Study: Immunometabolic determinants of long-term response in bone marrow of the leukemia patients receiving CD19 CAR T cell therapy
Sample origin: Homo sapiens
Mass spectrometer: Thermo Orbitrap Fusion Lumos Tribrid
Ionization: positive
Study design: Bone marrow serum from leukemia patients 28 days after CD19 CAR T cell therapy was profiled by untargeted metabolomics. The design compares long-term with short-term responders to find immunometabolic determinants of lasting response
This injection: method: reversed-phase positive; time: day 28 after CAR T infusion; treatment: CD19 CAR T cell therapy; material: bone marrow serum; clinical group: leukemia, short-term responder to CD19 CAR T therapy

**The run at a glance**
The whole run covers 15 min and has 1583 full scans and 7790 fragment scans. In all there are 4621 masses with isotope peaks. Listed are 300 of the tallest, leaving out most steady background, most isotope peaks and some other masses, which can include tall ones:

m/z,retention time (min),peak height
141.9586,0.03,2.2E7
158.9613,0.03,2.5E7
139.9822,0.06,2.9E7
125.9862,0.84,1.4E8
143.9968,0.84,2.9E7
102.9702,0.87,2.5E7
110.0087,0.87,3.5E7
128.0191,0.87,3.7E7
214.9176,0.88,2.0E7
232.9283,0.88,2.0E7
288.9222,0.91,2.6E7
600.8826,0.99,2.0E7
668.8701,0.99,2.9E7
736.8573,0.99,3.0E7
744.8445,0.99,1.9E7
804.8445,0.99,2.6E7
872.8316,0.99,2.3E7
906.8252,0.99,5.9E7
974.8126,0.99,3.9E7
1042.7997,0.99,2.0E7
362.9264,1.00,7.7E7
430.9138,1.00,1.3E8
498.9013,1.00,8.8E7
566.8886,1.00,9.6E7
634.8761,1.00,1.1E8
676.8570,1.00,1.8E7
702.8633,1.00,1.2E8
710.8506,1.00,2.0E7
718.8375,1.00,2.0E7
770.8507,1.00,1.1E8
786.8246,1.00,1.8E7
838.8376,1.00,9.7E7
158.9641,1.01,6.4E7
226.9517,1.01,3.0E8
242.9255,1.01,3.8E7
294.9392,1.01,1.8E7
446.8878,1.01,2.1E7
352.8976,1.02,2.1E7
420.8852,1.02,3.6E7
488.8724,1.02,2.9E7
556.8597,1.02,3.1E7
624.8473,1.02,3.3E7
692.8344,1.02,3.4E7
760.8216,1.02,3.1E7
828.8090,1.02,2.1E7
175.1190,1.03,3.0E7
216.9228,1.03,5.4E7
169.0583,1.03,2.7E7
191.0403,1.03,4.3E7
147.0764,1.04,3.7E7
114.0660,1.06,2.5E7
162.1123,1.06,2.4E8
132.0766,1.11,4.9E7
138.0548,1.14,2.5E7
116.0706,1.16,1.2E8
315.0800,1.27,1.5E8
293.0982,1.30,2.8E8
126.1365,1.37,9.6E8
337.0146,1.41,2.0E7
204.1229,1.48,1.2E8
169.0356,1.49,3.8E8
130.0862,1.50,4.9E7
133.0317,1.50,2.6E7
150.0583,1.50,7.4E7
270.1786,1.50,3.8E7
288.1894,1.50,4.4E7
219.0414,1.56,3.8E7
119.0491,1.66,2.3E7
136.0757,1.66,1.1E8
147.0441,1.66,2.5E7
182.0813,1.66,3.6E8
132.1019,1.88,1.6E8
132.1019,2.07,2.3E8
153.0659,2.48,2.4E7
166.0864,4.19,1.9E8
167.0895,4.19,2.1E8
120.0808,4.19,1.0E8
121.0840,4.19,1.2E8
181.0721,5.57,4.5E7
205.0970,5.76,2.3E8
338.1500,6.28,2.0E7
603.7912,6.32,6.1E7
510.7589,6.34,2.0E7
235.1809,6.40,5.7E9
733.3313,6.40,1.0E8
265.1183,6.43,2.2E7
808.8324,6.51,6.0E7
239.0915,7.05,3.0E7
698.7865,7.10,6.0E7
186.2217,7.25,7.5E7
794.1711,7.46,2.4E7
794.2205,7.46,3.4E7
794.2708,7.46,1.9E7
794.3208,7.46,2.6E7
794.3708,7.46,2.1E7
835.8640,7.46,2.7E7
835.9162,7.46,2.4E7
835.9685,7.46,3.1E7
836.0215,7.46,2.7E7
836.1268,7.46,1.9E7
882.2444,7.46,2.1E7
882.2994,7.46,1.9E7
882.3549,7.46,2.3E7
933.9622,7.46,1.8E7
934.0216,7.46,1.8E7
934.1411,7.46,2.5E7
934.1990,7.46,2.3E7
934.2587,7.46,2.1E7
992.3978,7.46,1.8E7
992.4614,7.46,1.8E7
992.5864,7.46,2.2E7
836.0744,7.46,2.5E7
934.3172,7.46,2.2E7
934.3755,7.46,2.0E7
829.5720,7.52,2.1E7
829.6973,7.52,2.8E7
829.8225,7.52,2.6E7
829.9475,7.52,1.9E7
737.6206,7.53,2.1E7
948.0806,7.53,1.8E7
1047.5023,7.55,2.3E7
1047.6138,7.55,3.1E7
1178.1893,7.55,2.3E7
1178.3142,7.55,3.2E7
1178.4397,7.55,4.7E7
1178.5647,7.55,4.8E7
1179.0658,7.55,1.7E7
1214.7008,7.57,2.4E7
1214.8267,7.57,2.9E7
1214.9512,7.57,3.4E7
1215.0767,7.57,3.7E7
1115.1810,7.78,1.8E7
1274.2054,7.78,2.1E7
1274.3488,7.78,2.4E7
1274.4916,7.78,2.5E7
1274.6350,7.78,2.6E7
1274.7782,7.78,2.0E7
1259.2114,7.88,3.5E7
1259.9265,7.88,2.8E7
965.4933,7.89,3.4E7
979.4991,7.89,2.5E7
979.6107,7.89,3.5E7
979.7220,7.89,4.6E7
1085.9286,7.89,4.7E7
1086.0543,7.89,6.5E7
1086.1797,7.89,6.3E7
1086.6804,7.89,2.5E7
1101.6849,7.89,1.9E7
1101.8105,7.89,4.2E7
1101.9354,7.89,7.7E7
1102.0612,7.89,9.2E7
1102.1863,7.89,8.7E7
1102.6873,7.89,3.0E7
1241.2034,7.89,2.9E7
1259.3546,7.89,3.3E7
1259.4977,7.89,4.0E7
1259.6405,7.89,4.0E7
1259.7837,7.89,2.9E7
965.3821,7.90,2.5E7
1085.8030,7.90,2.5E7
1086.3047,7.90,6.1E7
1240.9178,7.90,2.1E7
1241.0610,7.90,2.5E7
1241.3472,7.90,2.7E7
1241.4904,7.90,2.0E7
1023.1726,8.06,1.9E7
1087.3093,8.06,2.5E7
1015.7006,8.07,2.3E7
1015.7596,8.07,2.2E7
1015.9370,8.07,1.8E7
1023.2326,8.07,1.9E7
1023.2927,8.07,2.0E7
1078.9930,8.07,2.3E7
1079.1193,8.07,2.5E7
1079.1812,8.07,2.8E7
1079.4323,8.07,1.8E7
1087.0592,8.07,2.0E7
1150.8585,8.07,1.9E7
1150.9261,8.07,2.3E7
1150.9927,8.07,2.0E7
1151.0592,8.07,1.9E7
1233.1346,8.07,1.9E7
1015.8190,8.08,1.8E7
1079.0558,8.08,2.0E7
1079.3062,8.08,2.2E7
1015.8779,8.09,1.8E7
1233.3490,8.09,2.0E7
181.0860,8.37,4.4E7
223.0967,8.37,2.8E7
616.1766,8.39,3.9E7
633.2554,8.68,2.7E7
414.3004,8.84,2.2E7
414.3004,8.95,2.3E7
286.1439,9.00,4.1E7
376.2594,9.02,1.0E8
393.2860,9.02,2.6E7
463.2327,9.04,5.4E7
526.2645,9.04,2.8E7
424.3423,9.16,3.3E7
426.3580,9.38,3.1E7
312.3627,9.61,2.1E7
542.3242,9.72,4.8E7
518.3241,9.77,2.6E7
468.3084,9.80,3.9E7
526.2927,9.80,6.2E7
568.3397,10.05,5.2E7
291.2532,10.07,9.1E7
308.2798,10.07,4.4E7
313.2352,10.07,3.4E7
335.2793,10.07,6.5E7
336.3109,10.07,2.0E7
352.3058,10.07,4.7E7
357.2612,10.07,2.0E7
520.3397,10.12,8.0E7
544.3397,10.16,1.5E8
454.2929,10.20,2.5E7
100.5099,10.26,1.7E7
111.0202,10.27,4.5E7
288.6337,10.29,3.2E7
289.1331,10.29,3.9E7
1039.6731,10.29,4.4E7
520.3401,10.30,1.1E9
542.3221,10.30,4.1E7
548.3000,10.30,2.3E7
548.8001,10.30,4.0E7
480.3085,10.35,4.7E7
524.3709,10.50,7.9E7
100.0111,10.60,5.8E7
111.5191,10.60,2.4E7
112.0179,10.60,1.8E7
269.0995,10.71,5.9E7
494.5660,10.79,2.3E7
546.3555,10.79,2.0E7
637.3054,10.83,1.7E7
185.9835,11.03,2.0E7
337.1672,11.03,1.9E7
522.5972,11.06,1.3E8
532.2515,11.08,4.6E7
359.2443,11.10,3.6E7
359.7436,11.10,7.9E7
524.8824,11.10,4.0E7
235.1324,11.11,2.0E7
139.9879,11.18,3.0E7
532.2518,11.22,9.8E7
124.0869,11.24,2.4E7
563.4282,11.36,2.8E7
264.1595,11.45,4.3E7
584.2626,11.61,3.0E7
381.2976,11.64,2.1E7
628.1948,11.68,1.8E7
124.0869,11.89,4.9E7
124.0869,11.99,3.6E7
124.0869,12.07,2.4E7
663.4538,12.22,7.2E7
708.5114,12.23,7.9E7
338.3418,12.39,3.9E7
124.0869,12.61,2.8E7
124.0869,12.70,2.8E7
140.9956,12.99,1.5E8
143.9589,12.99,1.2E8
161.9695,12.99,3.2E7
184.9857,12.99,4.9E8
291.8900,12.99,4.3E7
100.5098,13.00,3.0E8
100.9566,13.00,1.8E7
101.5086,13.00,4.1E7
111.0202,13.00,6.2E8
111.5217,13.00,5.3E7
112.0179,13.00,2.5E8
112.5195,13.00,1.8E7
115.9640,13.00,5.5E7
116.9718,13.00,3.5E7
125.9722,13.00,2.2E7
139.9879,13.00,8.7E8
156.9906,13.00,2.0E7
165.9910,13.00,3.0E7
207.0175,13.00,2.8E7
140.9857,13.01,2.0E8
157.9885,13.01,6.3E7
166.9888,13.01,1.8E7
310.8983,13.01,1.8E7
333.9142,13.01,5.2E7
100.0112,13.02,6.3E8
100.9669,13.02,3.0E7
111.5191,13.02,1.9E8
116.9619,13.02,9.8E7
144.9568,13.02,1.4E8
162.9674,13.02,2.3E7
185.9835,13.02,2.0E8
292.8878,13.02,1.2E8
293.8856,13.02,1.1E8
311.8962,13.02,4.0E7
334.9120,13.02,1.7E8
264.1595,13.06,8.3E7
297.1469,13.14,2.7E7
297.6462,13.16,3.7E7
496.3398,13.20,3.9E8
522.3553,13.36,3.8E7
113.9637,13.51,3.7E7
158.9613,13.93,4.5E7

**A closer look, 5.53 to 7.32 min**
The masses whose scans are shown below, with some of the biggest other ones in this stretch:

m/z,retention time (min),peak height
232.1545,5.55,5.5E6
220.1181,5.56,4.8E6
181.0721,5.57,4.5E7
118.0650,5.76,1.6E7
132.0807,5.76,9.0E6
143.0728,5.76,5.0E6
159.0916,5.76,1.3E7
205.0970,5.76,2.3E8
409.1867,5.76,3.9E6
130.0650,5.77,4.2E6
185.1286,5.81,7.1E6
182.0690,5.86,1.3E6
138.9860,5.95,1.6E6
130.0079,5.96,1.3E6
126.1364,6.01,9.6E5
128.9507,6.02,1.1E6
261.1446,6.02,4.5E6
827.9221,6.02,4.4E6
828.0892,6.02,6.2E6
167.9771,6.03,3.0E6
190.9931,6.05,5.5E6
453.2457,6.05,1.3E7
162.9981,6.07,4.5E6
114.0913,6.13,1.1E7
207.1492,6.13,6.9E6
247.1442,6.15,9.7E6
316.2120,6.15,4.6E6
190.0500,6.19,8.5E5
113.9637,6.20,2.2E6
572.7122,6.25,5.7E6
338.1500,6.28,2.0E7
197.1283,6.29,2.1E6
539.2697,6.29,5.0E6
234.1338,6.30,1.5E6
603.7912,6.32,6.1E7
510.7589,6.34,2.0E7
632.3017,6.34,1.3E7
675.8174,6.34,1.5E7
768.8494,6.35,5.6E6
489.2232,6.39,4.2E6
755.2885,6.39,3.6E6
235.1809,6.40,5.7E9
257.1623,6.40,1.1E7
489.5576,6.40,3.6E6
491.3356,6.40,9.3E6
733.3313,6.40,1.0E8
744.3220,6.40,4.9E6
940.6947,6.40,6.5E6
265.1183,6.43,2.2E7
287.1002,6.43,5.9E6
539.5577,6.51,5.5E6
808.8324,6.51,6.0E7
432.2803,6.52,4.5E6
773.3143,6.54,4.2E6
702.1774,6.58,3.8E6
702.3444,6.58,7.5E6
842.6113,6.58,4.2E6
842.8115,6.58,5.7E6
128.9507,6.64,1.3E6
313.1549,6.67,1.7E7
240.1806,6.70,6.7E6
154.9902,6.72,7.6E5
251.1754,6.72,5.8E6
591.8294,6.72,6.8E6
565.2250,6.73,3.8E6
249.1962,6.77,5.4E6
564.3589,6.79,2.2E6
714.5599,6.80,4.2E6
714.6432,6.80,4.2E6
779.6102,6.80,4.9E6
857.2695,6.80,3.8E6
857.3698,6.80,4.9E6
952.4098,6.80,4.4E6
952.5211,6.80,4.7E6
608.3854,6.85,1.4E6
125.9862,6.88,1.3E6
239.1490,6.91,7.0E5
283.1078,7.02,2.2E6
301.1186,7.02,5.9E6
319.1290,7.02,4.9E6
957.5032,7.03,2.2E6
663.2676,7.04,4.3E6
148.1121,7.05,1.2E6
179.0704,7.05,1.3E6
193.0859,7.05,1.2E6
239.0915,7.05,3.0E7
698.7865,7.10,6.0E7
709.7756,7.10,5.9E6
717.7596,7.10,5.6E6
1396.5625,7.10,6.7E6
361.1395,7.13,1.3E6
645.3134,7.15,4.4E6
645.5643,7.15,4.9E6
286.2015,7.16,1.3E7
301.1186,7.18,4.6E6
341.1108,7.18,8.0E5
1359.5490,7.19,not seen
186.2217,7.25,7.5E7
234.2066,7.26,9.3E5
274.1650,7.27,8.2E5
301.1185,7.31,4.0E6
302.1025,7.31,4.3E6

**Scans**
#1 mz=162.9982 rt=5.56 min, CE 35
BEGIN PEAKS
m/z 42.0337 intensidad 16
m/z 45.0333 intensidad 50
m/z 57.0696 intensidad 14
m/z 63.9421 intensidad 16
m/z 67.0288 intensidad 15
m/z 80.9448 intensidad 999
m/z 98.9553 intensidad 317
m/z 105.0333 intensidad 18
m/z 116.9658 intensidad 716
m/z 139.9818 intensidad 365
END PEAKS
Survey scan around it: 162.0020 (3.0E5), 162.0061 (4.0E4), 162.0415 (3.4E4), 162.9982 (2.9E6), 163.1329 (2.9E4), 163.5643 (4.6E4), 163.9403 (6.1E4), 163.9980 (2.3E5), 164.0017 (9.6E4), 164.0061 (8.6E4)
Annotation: Reads as inorganic or metal-containing ion. Confidence 0.80.

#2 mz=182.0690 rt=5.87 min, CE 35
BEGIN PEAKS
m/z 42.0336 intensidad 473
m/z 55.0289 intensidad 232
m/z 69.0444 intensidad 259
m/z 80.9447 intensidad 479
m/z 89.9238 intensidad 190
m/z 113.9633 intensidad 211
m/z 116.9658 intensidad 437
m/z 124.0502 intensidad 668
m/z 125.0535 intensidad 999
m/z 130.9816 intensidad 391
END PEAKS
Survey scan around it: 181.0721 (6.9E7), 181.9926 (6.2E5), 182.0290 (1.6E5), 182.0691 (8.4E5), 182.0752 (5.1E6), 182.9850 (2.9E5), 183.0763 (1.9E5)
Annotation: Fragments with one fitting formula: 55.0289 C2H3N2+, 42.0336 C2H4N+. Formula: undetermined. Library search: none. The spectrum may be mixed.

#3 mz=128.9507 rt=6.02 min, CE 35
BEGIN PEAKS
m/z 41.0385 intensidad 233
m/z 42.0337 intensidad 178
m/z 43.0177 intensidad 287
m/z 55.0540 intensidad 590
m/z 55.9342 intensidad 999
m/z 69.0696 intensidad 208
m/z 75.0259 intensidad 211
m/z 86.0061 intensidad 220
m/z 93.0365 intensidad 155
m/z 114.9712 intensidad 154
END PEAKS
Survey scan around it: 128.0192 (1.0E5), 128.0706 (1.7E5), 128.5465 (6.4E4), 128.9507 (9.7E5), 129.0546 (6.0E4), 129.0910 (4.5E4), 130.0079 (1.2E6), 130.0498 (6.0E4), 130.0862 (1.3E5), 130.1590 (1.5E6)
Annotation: Best ion formula, uncertain: C2H3Cl2O2+. The call may need more than this one scan. Much of the strong signal is not assigned to this ion.

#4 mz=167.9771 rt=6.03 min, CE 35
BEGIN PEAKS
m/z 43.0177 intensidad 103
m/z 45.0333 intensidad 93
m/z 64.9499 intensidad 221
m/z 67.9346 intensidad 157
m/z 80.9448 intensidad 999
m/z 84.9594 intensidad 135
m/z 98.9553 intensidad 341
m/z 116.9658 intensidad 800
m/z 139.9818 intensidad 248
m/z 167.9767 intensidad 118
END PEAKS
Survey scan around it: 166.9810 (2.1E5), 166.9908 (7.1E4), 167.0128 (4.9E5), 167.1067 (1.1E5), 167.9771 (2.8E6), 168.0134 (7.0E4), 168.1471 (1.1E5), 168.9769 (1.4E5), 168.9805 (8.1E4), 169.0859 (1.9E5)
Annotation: Reads as inorganic or metal-containing ion. Confidence 0.80.

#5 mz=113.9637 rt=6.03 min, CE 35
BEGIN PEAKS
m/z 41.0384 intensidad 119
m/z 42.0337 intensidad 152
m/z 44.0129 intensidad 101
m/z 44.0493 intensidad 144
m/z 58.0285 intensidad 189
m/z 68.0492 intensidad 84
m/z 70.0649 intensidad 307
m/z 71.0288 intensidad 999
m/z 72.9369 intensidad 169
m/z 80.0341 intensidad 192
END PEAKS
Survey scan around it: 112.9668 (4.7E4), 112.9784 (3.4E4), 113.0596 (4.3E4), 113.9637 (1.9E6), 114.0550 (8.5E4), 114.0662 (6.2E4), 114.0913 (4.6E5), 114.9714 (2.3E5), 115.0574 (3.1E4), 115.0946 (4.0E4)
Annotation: Formula: undetermined. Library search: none.

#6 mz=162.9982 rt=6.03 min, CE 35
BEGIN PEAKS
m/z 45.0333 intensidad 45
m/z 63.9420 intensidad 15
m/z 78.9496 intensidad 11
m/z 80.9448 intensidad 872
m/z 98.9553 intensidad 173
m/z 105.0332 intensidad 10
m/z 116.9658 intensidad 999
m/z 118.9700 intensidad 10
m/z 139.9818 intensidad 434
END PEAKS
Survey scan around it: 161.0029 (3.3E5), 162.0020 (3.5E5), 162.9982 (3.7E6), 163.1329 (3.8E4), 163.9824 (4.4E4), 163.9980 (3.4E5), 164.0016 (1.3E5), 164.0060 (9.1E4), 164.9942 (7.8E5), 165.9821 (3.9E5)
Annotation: Reads as inorganic or metal-containing ion. Confidence 0.80.

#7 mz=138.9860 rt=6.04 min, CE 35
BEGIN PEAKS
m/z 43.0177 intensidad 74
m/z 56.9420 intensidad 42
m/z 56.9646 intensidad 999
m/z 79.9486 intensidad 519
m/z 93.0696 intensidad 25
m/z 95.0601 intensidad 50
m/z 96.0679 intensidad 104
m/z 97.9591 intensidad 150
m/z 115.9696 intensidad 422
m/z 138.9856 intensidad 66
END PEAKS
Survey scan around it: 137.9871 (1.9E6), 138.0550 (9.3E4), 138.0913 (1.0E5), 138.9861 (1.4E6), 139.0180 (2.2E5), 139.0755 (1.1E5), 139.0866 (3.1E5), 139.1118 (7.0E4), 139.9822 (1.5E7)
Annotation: Reads as inorganic or metal-containing ion. Confidence 0.80.

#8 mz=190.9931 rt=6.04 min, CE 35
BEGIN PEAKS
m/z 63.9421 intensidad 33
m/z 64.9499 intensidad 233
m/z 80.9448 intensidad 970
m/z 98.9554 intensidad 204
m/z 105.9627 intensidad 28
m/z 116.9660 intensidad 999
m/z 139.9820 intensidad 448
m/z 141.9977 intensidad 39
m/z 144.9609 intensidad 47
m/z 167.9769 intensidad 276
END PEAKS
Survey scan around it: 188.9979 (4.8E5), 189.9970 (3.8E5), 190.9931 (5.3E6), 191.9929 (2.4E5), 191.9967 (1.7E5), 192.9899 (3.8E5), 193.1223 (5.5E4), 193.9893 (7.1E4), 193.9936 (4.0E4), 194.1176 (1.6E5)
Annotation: Reads as inorganic or metal-containing ion. Confidence 0.80.

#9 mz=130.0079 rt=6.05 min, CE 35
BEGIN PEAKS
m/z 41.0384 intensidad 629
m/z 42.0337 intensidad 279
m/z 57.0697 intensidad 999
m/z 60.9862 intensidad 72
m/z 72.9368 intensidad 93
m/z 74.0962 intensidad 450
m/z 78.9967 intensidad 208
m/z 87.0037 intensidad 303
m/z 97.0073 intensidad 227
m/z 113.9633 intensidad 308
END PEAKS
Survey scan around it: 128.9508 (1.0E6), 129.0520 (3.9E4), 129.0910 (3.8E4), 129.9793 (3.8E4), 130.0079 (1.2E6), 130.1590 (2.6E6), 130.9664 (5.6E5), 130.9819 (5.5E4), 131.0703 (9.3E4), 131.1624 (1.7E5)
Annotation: Fragments with one fitting formula: 42.0337 C2H4N+. Formula: undetermined. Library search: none. The spectrum may be mixed.

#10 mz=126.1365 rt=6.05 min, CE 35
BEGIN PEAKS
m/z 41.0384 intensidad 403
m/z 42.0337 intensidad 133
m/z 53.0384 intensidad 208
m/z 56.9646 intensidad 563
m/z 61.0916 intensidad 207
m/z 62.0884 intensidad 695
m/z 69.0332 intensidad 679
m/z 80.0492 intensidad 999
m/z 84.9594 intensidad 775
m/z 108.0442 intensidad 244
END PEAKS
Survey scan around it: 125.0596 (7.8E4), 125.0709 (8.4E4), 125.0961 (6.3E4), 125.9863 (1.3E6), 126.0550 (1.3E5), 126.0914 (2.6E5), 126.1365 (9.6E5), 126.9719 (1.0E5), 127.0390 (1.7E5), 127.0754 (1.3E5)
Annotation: Formula: undetermined. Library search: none. The spectrum may be mixed.

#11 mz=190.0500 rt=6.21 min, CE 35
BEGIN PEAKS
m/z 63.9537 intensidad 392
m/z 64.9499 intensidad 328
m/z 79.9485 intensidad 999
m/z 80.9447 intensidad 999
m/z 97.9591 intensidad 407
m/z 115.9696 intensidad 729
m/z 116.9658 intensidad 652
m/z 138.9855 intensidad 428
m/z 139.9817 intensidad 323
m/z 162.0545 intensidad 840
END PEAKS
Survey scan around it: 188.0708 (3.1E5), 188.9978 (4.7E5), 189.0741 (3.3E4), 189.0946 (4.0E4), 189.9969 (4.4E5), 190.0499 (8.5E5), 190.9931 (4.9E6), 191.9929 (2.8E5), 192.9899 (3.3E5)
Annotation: Losses from the precursor: CO to 162.0545. Composition C10H8NO3+; not identified further. This scan alone may not settle the call. Much of the strong signal is not assigned to this ion.

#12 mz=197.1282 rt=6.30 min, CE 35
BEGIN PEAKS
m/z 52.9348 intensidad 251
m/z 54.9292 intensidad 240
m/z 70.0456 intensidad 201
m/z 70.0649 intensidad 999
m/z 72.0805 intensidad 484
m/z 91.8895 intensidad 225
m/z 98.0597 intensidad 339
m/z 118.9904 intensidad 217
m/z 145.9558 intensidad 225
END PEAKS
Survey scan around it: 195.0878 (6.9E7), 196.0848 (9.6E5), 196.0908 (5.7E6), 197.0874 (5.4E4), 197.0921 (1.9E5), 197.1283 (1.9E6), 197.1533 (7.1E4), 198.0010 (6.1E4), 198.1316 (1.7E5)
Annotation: Best ion formula, uncertain: C10H17N2O2+. Confidence 0.81. Likely class: Carboxylic acids and derivatives.

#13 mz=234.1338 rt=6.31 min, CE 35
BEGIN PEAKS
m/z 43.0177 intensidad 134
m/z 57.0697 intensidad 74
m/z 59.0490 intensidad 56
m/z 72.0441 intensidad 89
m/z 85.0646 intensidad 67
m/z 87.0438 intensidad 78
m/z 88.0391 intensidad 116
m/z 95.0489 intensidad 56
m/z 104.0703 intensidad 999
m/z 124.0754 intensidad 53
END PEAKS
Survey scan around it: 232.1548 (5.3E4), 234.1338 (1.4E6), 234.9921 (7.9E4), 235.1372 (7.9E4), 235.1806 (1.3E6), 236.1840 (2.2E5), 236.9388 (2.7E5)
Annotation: Assigned product ions: 104.0703 C4H10NO2+, 88.0391 C3H6NO2+, 72.0441 C3H6NO+, 43.0177 C2H3O+. Tentatively Methyl pantothenate, COC(=O)CCNC(=O)C(O)C(C)(C)CO (C10H19NO5, [M+H]+). Confidence 0.62. Likely class: Carboxylic acids and derivatives.
Possible structures for C10H19NO5 [M+H]+ (probability):
  Methyl pantothenate, COC(=O)CCNC(=O)C(O)C(C)(C)CO (0.62)
  something else (0.38)

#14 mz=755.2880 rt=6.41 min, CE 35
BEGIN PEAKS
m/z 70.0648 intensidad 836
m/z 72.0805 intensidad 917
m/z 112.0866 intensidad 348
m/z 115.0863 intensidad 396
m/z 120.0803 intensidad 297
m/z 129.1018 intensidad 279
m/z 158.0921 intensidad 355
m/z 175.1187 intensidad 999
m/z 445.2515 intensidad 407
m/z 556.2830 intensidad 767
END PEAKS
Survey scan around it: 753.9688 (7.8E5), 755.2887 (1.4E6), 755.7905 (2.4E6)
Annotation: Fragments with one fitting formula: 158.0921 C6H12N3O2+, 115.0863 C5H11N2O+, 112.0866 C5H10N3+, 72.0805 C4H10N+, 70.0648 C4H8N+. Formula: undetermined. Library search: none. The spectrum may be mixed.

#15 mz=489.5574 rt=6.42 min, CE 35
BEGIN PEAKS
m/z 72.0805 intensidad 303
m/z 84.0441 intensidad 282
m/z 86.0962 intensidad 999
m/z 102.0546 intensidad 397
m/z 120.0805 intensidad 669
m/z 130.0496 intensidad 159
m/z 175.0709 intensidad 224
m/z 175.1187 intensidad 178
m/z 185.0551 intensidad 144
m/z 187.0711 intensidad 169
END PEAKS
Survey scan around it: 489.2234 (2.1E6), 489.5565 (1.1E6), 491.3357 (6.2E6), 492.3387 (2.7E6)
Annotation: Fragments with one fitting formula: 120.0805 C8H10N+, 102.0546 C4H8NO2+, 86.0962 C5H12N+, 84.0441 C4H6NO+, 72.0805 C4H10N+. Formula: undetermined. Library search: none. The spectrum may be mixed.

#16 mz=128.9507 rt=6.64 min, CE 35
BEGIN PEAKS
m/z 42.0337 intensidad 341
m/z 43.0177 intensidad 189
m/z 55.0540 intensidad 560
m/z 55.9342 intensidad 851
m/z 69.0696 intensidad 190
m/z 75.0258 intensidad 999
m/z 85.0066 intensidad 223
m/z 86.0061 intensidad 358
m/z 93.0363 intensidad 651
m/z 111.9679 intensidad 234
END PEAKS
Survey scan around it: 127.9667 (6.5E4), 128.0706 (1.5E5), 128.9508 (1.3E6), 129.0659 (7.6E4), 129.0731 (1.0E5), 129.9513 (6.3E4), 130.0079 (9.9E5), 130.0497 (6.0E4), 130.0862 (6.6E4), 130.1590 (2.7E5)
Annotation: Best ion formula, uncertain: C2H3Cl2O2+. The call may need more than this one scan. Much of the strong signal is not assigned to this ion.

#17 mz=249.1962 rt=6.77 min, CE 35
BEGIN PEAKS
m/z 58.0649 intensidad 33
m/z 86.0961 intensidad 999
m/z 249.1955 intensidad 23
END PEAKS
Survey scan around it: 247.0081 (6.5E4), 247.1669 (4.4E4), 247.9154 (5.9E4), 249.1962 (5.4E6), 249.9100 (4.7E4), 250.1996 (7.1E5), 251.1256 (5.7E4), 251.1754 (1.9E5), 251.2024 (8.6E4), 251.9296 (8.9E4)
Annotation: Ion C15H25N2O+, likely [M+H]+ of C15H24N2O; structure open. Confidence 0.89.
Possible structures for C15H24N2O [M+H]+ (probability):
  Trimecaine, CCN(CC)CC(=O)Nc1c(C)cc(C)cc1C (0.11)
  something else (0.89)

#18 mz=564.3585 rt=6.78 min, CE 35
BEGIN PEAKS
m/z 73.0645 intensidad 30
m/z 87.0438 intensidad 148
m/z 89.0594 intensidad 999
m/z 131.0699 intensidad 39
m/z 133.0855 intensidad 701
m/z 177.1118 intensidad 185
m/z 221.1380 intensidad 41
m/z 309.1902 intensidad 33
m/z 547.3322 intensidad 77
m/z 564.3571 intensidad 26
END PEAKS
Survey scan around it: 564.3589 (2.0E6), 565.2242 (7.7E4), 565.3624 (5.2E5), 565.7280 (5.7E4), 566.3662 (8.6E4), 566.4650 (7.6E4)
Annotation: Fragment formulas: 177.1118 C8H17O4+, 133.0855 C6H13O3+, 89.0594 C4H9O2+. Level 2: dodecaethylene glycol | C24H50O13 | [M+NH4]+ | O(CCOCCOCCOCCOCCOCCO)CCOCCOCCOCCOCCOCCO. Compound class: Organooxygen compounds.

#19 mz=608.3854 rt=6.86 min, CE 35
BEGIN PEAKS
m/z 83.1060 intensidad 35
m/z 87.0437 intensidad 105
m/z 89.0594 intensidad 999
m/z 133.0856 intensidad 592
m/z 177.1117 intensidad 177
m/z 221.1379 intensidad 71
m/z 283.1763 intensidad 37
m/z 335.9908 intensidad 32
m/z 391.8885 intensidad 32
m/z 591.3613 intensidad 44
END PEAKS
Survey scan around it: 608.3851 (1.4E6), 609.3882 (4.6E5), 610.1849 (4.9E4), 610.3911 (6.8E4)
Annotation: Peaks explained: 177.1117 C8H17O4+, 133.0856 C6H13O3+, 89.0594 C4H9O2+. C26H54O14, [M+NH4]+: HO-PEG13-OH or an isomer (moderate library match). OCCOCCOCCOCCOCCOCCOCCOCCOCCOCCOCCOCCOCCO

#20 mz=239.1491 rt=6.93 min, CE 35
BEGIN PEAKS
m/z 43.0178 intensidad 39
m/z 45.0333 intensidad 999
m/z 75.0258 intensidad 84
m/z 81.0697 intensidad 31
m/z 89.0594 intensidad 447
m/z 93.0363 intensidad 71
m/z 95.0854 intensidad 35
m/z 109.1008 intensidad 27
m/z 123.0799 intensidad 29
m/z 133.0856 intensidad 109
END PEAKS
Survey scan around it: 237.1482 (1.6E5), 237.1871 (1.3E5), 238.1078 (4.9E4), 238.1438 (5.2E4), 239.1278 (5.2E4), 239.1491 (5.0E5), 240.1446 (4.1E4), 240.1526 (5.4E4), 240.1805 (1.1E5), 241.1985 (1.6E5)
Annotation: Fragment formulas: 133.0856 C6H13O3+, 89.0594 C4H9O2+, 45.0333 C2H5O+. [M+H]+ of C10H22O6; probably pentaethylene glycol, OCCOCCOCCOCCOCCO or a near isomer. Confidence 0.78. Likely class: Organooxygen compounds.
Possible structures for C10H22O6 [M+H]+ (probability):
  pentaethylene glycol, OCCOCCOCCOCCOCCO (0.32)
  something else (0.68)

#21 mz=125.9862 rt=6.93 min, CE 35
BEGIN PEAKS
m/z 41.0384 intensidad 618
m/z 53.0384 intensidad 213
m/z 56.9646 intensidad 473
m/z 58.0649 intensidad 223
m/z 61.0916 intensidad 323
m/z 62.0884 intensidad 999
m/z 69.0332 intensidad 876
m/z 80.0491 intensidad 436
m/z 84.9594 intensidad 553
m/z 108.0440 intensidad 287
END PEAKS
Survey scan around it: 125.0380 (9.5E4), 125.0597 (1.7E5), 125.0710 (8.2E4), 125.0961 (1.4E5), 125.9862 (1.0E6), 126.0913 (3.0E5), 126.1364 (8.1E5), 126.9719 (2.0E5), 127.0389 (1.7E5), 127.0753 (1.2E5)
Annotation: Formula: undetermined. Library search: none. The spectrum may be mixed.

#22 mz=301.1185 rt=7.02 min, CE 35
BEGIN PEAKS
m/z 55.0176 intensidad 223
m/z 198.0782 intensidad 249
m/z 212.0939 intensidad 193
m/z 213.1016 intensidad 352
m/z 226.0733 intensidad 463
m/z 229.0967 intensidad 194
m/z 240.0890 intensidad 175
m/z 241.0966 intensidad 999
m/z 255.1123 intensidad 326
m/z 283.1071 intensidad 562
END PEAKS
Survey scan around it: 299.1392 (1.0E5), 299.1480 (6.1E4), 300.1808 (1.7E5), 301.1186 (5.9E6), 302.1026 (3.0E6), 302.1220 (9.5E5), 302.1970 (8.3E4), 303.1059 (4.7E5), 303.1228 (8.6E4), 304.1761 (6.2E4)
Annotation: Fragments: 283.1071 C16H15N2O3+, 241.0966 C14H13N2O2+, 213.1016 C13H13N2O+. Composition C16H17N2O4+; not identified further. Confidence 0.91.

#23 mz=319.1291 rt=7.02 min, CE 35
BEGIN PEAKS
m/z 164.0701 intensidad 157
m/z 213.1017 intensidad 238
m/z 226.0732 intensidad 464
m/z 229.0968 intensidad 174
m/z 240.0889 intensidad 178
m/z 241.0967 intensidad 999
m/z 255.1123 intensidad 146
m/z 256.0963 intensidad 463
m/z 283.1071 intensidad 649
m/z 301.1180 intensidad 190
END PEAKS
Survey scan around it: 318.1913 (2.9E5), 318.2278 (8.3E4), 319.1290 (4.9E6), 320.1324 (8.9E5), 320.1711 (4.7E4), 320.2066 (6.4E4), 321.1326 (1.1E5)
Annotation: Ion C16H19N2O5+, likely [M+H]+ of C16H18N2O5; structure open. Confidence 0.90.
Possible structures for C16H18N2O5 [M+H]+ (probability):
  C=CC1=C(C)C(O)(C=C2NC(=O)C(CCC(=O)O)=C2C)NC1=O (0.09)
  C=CC1=C(C)C(=O)NC1(O)C=C1NC(=O)C(CCC(=O)O)=C1C (0.08)
  C=CC1=C(C)C(=O)NC1=CC1(O)NC(=O)C(CCC(=O)O)=C1C (0.05)
  something else (0.78)

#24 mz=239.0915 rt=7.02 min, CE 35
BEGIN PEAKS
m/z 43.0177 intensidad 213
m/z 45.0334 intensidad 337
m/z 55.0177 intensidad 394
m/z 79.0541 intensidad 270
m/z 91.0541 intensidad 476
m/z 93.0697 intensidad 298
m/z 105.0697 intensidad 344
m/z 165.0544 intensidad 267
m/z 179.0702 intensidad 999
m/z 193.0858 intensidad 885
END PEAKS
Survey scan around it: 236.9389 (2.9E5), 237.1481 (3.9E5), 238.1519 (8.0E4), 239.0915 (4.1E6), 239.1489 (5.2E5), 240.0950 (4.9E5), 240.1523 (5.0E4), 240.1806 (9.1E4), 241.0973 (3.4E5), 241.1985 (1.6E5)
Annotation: Assigned ions: 193.0858 C11H13O3+, 179.0702 C10H11O3+. Ion C12H15O5+, likely [M+H]+ of C12H14O5; structure open. Confidence 0.76.
Possible structures for C12H14O5 [M+H]+ (probability):
  3-carboxy-4-methyl-5-propylene-2-furanpropanoic acid, CC=Cc1oc(CCC(=O)O)c(C(=O)O)c1C (0.40)
  3,4-dimethyl-5-carboxyethyl-2-furanacrylic acid, Cc1c(C=CC(=O)O)oc(CCC(=O)O)c1C (0.05)
  something else (0.55)

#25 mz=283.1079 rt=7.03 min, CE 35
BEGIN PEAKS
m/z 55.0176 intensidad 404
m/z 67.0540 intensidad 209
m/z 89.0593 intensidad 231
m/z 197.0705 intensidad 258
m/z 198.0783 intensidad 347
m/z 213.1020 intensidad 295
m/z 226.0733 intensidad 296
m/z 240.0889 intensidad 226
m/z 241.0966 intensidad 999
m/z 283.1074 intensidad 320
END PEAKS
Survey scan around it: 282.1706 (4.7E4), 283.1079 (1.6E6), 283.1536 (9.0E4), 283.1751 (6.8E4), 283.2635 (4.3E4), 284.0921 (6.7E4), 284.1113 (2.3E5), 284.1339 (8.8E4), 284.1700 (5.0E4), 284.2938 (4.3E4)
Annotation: Comes out with scan 23, and together they fit one molecule, C16H18N2O5, as [M+H]+ there and [M+H-2H2O]+ here. The ion is then C16H15N2O3+.

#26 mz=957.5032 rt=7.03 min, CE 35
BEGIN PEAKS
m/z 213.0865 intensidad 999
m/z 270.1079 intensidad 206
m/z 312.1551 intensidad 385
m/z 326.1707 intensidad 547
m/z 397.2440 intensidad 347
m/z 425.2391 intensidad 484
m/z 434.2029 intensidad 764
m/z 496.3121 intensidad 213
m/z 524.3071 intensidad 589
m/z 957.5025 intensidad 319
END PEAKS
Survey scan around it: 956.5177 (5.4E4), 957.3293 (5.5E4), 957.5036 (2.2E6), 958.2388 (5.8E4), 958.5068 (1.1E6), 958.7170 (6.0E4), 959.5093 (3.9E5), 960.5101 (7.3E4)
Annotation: Formula: undetermined. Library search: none.

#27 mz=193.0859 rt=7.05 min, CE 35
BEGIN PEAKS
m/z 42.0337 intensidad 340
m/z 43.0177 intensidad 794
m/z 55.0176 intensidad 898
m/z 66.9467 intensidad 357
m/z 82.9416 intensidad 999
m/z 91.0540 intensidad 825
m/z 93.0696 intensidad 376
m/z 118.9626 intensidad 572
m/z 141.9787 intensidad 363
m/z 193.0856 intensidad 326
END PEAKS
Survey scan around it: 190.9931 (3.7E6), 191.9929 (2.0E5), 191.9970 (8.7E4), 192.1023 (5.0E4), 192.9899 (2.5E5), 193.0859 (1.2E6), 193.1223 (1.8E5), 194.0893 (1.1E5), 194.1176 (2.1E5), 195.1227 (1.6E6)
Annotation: Elutes with scan 24, which has this ion among its fragments, so it may be a piece broken off in the ion source. Without that clue: Assigned product ions: 91.0540 C7H7+, 55.0176 C3H3O+. Composition C11H13O3+; not identified further. May be an in-source fragment. Confidence 0.91.

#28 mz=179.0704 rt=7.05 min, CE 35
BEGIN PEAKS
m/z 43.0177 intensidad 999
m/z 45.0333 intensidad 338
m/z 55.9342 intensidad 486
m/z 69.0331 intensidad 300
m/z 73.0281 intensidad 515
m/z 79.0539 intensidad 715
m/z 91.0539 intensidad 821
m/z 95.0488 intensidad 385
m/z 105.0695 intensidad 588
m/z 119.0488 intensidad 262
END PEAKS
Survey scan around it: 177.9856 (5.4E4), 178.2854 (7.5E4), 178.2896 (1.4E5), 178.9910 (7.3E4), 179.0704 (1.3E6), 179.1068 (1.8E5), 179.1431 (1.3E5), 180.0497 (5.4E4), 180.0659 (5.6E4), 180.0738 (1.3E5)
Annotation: Elutes with scan 24, whose fragments include this mass, so it may be a piece broken off in the ion source. From this scan alone: Assigned ions: 105.0695 C8H9+, 95.0488 C6H7O+, 91.0539 C7H7+, 79.0539 C6H7+, 73.0281 C3H5O2+, 43.0177 C2H3O+. Composition C10H11O3+; not identified further. May be an in-source fragment. Confidence 0.98.

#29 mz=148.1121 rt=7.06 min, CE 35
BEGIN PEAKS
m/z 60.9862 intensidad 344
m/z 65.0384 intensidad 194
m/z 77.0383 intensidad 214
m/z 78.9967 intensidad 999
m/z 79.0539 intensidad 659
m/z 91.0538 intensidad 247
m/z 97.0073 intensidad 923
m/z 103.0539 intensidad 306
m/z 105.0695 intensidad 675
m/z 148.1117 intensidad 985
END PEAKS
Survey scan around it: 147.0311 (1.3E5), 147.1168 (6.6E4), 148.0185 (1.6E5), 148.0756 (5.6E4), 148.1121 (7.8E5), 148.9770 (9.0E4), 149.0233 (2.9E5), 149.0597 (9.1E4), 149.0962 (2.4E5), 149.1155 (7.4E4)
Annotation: Losses from the precursor: C2H7N to 103.0539. Assigned product ions: 105.0695 C8H9+, 103.0539 C8H7+, 79.0539 C6H7+. Best ion formula, uncertain: C10H14N+.

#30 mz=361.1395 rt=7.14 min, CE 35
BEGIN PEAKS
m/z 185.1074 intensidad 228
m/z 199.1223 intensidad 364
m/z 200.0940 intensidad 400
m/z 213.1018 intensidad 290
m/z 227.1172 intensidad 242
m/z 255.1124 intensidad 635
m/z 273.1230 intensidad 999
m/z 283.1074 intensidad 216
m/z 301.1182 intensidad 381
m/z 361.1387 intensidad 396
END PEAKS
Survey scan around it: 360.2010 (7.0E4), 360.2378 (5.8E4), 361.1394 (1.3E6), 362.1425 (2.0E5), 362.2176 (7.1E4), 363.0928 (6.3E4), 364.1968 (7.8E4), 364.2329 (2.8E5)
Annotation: Ion C18H21N2O6+, likely [M+H]+ of C18H20N2O6; structure open. Confidence 0.93.
Possible structures for C18H20N2O6 [M+H]+ (probability):
  CC1=C(CCC(=O)O)C(=Cc2[nH]c(C=O)c(C)c2CCC(=O)O)NC1=O (in silico) (0.09)
  Cc1c(-c2[nH]c(C=O)c(CCC(=O)O)c2C)[nH]c(C=O)c1CCC(=O)O (in silico) (0.03)
  Cc1c(C=O)[nH]c(-c2[nH]c(C=O)c(C)c2CCC(=O)O)c1CCC(=O)O (in silico) (0.03)
  something else (0.85)

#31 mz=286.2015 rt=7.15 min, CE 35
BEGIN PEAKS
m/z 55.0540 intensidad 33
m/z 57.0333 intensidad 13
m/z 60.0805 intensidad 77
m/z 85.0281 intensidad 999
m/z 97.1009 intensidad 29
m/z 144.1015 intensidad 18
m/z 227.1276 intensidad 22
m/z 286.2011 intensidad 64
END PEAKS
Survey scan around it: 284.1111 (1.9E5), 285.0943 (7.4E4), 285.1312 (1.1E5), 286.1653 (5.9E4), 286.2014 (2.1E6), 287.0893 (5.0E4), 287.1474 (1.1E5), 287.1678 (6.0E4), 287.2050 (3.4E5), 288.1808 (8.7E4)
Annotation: Fragment formulas: 85.0281 C4H5O2+, 60.0805 C3H10N+. Composition C15H28NO4+; not identified further. Confidence 1.00. Likely class: Fatty Acyls.

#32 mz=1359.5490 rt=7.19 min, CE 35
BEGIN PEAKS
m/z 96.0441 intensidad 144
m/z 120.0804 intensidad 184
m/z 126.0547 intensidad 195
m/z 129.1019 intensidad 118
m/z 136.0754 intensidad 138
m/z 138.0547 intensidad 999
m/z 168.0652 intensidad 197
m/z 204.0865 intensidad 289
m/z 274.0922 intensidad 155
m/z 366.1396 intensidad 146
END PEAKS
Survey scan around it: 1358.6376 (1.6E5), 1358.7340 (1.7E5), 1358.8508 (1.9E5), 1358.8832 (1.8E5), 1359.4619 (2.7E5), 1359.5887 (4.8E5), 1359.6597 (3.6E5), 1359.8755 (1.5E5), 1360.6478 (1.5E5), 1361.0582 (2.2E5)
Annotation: Fragments with one fitting formula: 168.0652 C8H10NO3+, 138.0547 C7H8NO2+, 126.0547 C6H8NO2+, 120.0804 C8H10N+, 96.0441 C5H6NO+. Formula: undetermined. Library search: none.

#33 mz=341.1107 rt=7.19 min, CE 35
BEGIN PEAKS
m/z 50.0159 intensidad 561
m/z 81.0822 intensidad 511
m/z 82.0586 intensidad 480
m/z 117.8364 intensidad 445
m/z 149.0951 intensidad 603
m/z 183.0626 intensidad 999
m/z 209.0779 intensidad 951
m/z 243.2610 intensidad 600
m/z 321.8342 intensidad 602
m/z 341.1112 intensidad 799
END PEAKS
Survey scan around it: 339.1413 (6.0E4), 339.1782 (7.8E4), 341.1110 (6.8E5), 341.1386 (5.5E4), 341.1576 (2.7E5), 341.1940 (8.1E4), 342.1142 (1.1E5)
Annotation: Composition C16H18N2NaO5+; not identified further. Another ion of the same compound would help confirm this. Confidence 0.97.

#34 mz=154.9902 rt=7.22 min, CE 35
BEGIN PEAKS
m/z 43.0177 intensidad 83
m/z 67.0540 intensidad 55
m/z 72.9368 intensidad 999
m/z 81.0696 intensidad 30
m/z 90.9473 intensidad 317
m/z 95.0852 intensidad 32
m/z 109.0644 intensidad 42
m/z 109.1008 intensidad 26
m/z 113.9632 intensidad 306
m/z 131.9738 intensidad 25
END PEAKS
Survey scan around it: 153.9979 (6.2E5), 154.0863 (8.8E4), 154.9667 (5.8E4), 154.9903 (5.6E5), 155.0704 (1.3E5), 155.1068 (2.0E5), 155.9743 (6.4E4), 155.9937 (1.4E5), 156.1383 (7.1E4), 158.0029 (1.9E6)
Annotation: Reads as inorganic or metal-containing ion. Confidence 0.80.

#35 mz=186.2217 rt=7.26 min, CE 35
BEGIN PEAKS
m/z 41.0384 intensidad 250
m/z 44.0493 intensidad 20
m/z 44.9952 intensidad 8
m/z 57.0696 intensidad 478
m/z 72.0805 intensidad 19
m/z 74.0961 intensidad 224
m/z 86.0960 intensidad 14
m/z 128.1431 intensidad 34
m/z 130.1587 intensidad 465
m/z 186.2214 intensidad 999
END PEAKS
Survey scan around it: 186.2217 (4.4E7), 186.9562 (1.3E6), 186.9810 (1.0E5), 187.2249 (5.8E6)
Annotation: Assigned product ions: 130.1587 C8H20N+, 57.0696 C4H9+. C12H27N, seen as [M+H]+. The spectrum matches Tributylamine, CCCCN(CCCC)CCCC (MSI level 2).

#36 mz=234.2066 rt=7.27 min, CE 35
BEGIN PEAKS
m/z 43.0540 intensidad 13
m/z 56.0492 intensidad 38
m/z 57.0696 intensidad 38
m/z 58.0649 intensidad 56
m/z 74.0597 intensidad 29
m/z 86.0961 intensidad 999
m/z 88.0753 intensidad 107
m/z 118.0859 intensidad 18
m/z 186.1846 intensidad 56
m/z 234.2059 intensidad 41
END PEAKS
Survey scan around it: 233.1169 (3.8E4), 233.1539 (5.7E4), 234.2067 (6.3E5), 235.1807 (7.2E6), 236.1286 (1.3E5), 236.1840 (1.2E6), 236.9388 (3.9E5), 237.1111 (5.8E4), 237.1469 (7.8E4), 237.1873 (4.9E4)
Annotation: Fragments: 186.1846 C11H24NO+, 88.0753 C4H10NO+, 86.0961 C5H12N+, 58.0649 C3H8N+. Best ion formula, uncertain: C12H28NO3+. Confidence 0.87.

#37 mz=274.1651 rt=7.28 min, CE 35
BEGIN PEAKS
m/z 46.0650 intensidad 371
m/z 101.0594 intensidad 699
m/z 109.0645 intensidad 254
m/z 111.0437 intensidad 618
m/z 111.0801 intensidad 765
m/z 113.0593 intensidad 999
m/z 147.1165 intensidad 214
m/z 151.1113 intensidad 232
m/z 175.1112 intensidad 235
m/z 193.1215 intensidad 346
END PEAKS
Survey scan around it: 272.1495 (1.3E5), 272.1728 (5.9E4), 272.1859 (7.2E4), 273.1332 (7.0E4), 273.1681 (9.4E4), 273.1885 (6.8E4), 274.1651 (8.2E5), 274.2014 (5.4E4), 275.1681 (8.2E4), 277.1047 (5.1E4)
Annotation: Assigned product ions: 113.0593 C6H9O2+, 111.0801 C7H11O+, 111.0437 C6H7O2+, 101.0594 C5H9O2+. Composition C13H24NO5+; not identified further. Confidence 0.95.

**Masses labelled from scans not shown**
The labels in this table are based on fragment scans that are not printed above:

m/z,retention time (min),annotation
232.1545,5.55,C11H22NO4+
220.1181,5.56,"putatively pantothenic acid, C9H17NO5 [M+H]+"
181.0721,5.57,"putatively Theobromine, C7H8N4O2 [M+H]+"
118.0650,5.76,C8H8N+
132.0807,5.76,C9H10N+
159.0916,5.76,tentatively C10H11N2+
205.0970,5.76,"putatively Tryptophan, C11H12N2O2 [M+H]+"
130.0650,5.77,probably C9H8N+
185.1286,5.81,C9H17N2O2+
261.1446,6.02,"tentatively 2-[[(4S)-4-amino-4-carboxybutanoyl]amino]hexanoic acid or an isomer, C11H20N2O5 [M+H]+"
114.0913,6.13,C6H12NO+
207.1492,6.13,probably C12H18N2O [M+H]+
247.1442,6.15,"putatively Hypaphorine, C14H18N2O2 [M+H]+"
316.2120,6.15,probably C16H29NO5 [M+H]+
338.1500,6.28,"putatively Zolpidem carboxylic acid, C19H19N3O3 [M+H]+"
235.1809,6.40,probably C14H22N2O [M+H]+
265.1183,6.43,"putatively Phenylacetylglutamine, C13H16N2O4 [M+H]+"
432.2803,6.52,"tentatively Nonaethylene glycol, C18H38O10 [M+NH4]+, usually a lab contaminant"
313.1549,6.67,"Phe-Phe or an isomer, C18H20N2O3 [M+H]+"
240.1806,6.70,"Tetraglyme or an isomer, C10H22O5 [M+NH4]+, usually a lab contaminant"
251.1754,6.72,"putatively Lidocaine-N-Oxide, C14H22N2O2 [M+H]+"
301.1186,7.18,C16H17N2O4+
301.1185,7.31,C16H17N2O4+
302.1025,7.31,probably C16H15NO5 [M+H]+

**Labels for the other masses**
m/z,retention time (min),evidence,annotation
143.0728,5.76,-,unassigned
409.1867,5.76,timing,probably [2M+H]+ of the molecule that gives 205.0970 (putatively Tryptophan)
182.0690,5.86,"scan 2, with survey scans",probably an isotope peak of 181.0721
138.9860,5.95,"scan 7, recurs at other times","probably an inorganic or metal-containing ion (perhaps background, or a peak's tail)"
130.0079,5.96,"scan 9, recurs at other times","unassigned (perhaps background, or a peak's tail)"
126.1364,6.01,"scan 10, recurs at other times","unassigned (perhaps background, or a peak's tail)"
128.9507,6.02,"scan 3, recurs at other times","tentatively C2H3Cl2O2+ (the spectrum may be mixed) (perhaps background, or a peak's tail)"
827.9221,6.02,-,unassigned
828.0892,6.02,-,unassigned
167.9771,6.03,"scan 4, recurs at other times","probably an inorganic or metal-containing ion (perhaps background, or a peak's tail)"
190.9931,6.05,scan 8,probably an inorganic or metal-containing ion
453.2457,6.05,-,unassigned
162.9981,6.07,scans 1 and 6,probably an inorganic or metal-containing ion
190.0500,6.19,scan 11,probably C10H8NO3+ (the spectrum may be mixed)
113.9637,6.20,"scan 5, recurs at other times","unassigned (perhaps background, or a peak's tail)"
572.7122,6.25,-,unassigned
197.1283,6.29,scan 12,tentatively C10H17N2O2+
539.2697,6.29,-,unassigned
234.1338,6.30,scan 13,"tentatively Methyl pantothenate, C10H19NO5 [M+H]+"
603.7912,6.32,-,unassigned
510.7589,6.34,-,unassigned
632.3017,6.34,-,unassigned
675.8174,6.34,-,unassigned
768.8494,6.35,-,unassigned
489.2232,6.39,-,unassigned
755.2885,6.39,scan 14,unassigned
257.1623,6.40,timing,probably [M+Na]+ of the molecule that gives 235.1809 (C14H22N2O)
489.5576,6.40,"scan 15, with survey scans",probably an isotope peak of 489.2232
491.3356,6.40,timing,probably [2M+Na]+ of the molecule that gives 235.1809 (C14H22N2O)
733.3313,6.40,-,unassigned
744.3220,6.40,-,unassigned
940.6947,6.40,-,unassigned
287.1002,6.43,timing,probably [M+Na]+ of the molecule that gives 265.1183 (putatively Phenylacetylglutamine)
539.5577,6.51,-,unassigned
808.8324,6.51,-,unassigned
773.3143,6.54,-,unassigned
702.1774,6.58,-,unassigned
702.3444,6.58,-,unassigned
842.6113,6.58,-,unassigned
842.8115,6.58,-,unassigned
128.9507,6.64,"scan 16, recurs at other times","tentatively C2H3Cl2O2+ (the spectrum may be mixed) (perhaps background, or a peak's tail)"
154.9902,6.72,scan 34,probably an inorganic or metal-containing ion
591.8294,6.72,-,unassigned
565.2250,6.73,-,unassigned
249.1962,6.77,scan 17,probably C15H24N2O [M+H]+
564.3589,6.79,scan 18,"putatively dodecaethylene glycol, C24H50O13 [M+NH4]+, usually a lab contaminant"
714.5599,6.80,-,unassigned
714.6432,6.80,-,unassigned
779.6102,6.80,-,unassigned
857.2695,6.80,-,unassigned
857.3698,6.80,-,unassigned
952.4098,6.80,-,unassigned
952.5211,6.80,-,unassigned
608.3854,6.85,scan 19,"tentatively HO-PEG13-OH or an isomer, C26H54O14 [M+NH4]+, usually a lab contaminant"
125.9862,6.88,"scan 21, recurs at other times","unassigned (perhaps background, or a peak's tail)"
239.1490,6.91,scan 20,"likely pentaethylene glycol or an isomer, C10H22O6 [M+H]+, usually a lab contaminant"
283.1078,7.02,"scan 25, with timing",probably [M+H-2H2O]+ of the molecule that gives 319.1290 (C16H18N2O5)
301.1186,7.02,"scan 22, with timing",probably [M+H-H2O]+ of the molecule that gives 319.1290 (C16H18N2O5)
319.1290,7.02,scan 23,probably C16H18N2O5 [M+H]+
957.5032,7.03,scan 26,unassigned
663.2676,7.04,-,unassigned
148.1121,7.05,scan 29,tentatively C10H14N+
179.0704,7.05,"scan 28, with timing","C10H11O3+, probably an in-source fragment of the molecule that gives 239.0915 (C12H14O5)"
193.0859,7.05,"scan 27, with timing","C11H13O3+, probably an in-source fragment of the molecule that gives 239.0915 (C12H14O5)"
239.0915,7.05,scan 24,probably C12H14O5 [M+H]+
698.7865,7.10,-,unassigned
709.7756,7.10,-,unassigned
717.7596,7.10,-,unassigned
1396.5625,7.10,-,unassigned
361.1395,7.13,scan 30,probably C18H20N2O6 [M+H]+
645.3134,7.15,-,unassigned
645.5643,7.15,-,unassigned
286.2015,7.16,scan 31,C15H28NO4+
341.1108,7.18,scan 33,probably C16H18N2NaO5+
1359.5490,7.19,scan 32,unassigned
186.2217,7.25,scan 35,"putatively Tributylamine, C12H27N [M+H]+, usually a lab contaminant"
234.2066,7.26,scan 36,tentatively C12H28NO3+
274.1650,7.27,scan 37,C13H24NO5+

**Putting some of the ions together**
- At 5.76 min, 2 masses probably come from one molecule, putatively Tryptophan (C11H12N2O2): 205.0970 [M+H]+ and 409.1867 [2M+H]+.
- At 6.40 min, 3 masses probably come from one molecule, C14H22N2O: 235.1809 [M+H]+, 257.1623 [M+Na]+ and 491.3356 [2M+Na]+.
- At 6.43 min, 2 masses probably come from one molecule, putatively Phenylacetylglutamine (C13H16N2O4): 265.1183 [M+H]+ and 287.1002 [M+Na]+.
- At 7.02 min, 3 masses probably come from one molecule, C16H18N2O5: 319.1290 [M+H]+, 301.1186 [M+H-H2O]+ and 283.1078 [M+H-2H2O]+.
- At 7.05 min, 3 masses probably come from one molecule, C12H14O5: 239.0915 [M+H]+, 179.0704 fragment and 193.0859 fragment.